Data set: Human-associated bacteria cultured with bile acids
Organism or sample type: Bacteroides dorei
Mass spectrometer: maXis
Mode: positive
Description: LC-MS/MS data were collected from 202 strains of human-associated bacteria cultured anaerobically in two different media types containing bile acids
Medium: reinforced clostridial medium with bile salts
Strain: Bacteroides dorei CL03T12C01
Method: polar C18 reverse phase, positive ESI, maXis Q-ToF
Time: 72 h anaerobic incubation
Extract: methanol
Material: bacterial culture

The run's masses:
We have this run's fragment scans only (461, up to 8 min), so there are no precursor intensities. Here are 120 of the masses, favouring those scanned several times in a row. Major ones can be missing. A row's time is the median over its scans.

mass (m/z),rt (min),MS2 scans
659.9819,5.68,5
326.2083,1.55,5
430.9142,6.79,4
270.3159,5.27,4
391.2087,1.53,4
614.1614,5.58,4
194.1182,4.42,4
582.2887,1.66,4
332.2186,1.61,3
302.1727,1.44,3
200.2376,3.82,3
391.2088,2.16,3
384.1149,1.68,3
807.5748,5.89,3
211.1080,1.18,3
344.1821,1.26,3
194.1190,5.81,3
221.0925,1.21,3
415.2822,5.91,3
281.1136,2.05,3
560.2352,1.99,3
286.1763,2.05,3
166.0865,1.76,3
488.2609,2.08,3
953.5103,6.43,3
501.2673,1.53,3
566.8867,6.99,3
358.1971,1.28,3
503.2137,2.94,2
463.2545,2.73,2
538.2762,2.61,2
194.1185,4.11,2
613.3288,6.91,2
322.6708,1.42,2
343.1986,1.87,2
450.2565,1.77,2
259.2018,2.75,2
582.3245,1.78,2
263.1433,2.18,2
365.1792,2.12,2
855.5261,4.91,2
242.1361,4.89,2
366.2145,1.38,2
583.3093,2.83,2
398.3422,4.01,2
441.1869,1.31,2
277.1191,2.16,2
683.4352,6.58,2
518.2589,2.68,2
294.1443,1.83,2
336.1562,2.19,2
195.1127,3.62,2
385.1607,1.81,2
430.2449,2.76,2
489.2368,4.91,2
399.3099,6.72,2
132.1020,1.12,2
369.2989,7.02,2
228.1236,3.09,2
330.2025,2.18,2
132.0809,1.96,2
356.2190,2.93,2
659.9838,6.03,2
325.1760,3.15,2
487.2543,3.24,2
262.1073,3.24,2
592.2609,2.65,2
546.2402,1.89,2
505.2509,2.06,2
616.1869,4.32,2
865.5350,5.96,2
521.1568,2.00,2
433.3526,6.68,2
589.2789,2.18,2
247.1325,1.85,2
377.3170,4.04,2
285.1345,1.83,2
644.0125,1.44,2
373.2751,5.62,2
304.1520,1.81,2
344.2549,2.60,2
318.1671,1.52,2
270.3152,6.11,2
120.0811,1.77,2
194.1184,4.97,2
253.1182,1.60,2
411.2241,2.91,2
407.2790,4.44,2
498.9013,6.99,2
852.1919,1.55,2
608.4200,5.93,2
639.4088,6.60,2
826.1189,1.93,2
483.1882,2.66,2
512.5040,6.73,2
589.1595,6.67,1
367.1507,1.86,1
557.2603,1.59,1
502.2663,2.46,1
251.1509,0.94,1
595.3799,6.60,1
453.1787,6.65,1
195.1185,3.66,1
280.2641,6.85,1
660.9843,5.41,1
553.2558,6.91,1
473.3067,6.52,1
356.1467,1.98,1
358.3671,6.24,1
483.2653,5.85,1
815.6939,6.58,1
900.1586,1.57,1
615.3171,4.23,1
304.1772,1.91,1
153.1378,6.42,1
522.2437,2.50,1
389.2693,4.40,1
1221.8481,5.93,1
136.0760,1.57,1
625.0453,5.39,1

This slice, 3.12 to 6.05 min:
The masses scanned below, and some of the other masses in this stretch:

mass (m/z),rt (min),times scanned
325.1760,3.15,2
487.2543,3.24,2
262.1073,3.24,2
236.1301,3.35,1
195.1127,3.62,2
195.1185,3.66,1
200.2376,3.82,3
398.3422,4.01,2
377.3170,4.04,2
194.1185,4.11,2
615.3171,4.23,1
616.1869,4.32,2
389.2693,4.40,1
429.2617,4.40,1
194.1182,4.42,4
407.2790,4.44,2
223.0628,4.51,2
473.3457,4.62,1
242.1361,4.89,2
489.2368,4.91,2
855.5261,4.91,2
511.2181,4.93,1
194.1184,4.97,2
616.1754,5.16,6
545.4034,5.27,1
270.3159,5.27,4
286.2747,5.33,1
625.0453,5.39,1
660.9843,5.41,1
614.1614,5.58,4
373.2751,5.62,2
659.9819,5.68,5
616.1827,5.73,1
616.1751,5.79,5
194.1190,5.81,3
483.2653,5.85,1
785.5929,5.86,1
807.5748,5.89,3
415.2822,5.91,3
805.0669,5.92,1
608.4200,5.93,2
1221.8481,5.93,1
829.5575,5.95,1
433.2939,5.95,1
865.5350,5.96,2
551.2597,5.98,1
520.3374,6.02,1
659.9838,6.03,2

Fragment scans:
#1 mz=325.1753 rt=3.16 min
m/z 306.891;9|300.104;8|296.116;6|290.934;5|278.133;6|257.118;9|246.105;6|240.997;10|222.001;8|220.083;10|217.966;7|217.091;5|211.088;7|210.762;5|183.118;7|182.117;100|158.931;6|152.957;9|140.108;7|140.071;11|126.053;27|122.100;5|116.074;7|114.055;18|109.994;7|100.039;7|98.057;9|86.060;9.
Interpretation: Tentative composition C16H25N2O5+. A better scan would help confirm this. Confidence 0.77.
Structure candidates for C16H24N2O5 [M+H]+, most likely first: 10% O=C1CC(C(=O)O)CN(C2CCC3CNC(C(=O)O)CC3C2)C1; 90% something else
Peak assignments: 86.060: C4H8NO+; 100.039: C4H6NO2+; 114.055: C5H8NO2+; 140.071: C7H10NO2+; 182.117: C10H16NO2+; 211.088: C13H11N2O+

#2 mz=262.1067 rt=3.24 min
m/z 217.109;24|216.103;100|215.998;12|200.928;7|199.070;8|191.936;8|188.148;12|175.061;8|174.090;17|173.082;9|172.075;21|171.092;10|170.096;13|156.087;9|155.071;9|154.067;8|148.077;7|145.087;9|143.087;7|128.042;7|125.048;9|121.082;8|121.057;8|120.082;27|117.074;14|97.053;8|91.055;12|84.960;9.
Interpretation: Tentative composition C14H16NO4+.

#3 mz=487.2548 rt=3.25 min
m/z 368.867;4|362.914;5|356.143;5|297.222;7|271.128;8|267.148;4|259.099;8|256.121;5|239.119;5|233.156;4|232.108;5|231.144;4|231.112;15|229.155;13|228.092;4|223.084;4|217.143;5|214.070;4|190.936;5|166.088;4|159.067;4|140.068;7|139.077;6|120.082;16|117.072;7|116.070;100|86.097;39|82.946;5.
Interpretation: Tentative composition C25H35N4O6+. Confidence 0.55.
Peak assignments: 86.097: C5H12N+; 116.070: C5H10NO2+; 120.082: C8H10N+; 159.067: C8H7N4+; 217.143: C11H21O4+; 229.155: C11H21N2O3+; 231.112: C13H15N2O2+; 231.144: C9H19N4O3+; 232.108: C12H14N3O2+; 239.119: C15H15N2O+; 267.148: C17H19N2O+; 271.128: C12H19N2O5+; 297.222: C21H29O+

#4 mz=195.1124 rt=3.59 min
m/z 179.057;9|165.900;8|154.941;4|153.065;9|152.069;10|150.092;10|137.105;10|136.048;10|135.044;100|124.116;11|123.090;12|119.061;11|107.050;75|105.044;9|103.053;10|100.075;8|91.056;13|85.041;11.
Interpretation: Composition C10H15N2O2+; not identified further. A better scan would help confirm this. Confidence 0.97.
Structure candidates for C10H14N2O2 [M+H]+, most likely first: 9% 4-[(2-aminoethylamino)methyl]benzoic acid, NCCNCc1ccc(C(=O)O)cc1; 4% 2-aminoethyl 4-(aminomethyl)benzoate, NCCOC(=O)c1ccc(CN)cc1; 87% something else
Peak assignments: 100.075: C5H10NO+; 105.044: C6H5N2+; 107.050: C7H7O+; 119.061: C7H7N2+; 135.044: C8H7O2+; 150.092: C9H12NO+

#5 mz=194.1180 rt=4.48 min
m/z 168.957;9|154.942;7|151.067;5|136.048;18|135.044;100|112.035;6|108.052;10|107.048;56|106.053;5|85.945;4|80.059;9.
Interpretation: Tentative composition C11H16NO2+. A better scan would help confirm this. Confidence 0.90.
Peak assignments: 107.048: C7H7O+; 135.044: C8H7O2+

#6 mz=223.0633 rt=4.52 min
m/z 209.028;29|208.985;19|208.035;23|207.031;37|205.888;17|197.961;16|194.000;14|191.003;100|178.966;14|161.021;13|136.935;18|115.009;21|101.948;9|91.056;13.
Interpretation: Tentative composition C9H19S3+. A better scan would help confirm this. Much of the strong signal is not assigned to this ion.

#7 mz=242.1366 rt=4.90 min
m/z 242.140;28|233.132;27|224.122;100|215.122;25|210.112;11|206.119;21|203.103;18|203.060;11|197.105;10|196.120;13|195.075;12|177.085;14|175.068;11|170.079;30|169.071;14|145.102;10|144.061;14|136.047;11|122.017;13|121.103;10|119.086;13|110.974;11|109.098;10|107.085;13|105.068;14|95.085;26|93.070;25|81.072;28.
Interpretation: Low-mass fragments fit 107.085 C8H11+, 95.085 C7H11+.

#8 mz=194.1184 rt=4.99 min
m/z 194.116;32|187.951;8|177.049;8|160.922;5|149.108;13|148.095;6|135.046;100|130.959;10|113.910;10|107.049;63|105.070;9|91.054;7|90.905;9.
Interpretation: Composition C11H16NO2+; not identified further. A better scan would help confirm this. Much of the strong signal is not assigned to this ion.

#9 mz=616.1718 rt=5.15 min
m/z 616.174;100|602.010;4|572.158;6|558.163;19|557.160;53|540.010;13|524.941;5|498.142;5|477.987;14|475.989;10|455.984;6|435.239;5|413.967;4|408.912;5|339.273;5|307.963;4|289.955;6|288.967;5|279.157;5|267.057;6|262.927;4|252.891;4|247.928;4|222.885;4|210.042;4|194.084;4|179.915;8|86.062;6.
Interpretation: No annotation.

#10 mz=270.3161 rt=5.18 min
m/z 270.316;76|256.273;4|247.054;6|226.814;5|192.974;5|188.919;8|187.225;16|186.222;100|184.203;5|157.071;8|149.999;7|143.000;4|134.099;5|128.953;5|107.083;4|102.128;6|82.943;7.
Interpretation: Composition C18H40N+; not identified further. Confidence 0.98. Class: Organonitrogen compounds. A better scan would help confirm this.
Peak assignments: 102.128: C6H16N+; 186.222: C12H28N+; 270.316: precursor

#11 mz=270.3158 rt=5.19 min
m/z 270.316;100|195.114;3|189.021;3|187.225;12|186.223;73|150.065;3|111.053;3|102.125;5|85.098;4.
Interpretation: Composition C18H40N+; not identified further. A better scan would help confirm this.

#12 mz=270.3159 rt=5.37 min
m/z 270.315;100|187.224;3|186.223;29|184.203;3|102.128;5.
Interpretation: Composition C18H40N+; not identified further. Confidence 1.00. Class: Organonitrogen compounds.
Peak assignments: 102.128: C6H16N+; 186.223: C12H28N+; 270.315: precursor

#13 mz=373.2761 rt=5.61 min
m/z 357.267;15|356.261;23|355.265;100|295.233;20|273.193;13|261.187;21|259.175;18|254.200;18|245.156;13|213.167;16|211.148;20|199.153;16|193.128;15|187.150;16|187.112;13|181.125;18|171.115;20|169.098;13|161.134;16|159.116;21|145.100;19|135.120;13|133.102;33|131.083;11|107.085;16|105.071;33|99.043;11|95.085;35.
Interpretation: Composition C24H37O3+; not identified further. A better scan would help confirm this.

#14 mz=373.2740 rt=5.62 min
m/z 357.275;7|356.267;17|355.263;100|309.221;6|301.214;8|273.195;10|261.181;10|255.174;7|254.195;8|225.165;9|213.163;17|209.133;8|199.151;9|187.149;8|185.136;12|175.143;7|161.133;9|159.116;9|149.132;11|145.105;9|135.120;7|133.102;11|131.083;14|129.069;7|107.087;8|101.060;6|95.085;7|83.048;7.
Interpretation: Composition C24H37O3+; not identified further. Confidence 1.00. Class: Steroids and steroid derivatives.
Peak assignments: 83.048: C5H7O+; 95.085: C7H11+; 101.060: C5H9O2+; 129.069: C10H9+; 133.102: C10H13+; 149.132: C11H17+; 161.133: C12H17+; 187.149: C14H19+; 213.163: C16H21+; 225.165: C17H21+; 255.174: C18H23O+; 301.214: C20H29O2+; 309.221: C22H29O+; 355.263: C24H35O2+

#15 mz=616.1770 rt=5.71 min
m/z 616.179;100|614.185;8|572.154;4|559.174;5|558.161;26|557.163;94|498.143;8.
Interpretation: Candidate ion formulas, none certain: C26H32F2N3O10S+, score 0.15.

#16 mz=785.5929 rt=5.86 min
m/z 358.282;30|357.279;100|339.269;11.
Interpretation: Composition C48H81O8+; not identified further. Confidence 1.00. Class: Steroids and steroid derivatives.
Peak assignments: 339.269: C24H35O+; 357.279: C24H37O2+

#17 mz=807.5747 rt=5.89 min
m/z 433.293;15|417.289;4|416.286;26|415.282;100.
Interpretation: Composition C48H80NaO8+; not identified further. Confidence 0.97. Class: Steroids and steroid derivatives.

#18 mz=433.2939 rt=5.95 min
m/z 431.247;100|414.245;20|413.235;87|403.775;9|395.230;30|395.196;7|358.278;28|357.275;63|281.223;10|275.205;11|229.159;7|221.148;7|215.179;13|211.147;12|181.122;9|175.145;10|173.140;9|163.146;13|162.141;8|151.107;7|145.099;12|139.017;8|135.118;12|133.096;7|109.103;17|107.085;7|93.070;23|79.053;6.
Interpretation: Tentative composition C24H42NaO5+. This ion alone may not settle the call. Much of the strong signal is not assigned to this ion.

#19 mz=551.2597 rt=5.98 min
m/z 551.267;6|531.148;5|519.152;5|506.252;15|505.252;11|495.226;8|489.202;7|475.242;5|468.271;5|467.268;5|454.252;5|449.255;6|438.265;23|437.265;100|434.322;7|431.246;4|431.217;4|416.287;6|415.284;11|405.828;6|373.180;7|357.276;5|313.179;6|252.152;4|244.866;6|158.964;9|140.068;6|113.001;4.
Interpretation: Tentative composition C30H40NaO8+. A better scan would help confirm this. Confidence 0.76.
Peak assignments: 431.217: C26H32NaO4+; 437.265: C26H38NaO4+; 449.255: C25H37O7+; 551.267: precursor

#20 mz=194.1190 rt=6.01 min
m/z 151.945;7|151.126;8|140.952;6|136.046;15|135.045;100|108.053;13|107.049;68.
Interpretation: Composition C11H16NO2+; not identified further. Confidence 1.00.
Structure candidates, most likely first: 14% (4-carboxyphenyl)methyl-trimethylazanium, C[N+](C)(C)Cc1ccc(C(=O)O)cc1 as [M]+; 3% 2-phenyl-2-(trimethylazaniumyl)acetate, C[N+](C)(C)C(C(=O)[O-])c1ccccc1 as [M+H]+; 3% C[N+](C)(C)CC(=O)c1ccc(O)cc1 as [M]+ (in silico); 80% something else
Peak assignments: 107.049: C7H7O+; 135.045: C8H7O2+

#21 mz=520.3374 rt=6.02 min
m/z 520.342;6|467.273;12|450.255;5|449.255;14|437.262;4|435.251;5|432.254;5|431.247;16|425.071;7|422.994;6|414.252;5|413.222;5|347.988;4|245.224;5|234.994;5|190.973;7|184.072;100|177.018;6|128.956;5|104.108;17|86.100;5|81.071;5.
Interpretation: Fragments are those of a lysophosphatidylcholine. Mass fits LPC 18:2, C26H50NO7P, as [M+H]+.
Peak assignments: 104.108: C5H14NO+; 177.018: C9H5O4+; 184.072: C5H15NO4P+; 190.973: C5H4O6P+; 435.251: C21H40O7P+; 520.342: precursor

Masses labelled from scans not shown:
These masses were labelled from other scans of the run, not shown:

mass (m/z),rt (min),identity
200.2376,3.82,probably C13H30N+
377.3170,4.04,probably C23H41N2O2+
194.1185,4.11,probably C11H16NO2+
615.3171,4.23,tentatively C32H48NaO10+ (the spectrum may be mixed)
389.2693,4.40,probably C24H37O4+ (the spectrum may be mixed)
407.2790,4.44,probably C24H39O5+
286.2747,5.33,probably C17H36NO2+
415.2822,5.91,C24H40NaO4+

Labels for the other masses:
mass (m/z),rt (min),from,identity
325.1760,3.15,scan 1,tentatively C16H25N2O5+
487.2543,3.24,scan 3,tentatively C25H35N4O6+
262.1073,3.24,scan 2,tentatively C14H16NO4+
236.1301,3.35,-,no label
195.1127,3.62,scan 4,probably C10H15N2O2+
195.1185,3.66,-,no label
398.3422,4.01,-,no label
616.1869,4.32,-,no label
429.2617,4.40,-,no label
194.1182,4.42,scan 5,tentatively C11H16NO2+
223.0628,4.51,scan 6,tentatively C9H19S3+ (the spectrum may be mixed)
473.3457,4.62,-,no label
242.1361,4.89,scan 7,no label
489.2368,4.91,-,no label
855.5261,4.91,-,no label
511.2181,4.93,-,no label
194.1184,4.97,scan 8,probably C11H16NO2+ (the spectrum may be mixed)
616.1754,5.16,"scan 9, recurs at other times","no label (perhaps background, or a peak's tail)"
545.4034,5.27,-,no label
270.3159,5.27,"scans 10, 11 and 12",probably C18H40N+
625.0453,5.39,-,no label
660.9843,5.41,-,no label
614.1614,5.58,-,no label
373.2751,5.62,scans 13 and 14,probably C24H37O3+
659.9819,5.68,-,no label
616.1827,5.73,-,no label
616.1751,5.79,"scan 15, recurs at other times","no label (perhaps background, or a peak's tail)"
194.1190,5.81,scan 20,C11H16NO2+
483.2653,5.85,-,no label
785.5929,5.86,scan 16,C48H81O8+
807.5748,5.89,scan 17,C48H80NaO8+
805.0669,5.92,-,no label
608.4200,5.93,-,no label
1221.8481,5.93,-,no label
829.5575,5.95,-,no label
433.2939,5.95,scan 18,tentatively C24H42NaO5+ (the spectrum may be mixed)
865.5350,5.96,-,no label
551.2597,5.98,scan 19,tentatively C30H40NaO8+
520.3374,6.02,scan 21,"LPC 18:2, C26H50NO7P [M+H]+"
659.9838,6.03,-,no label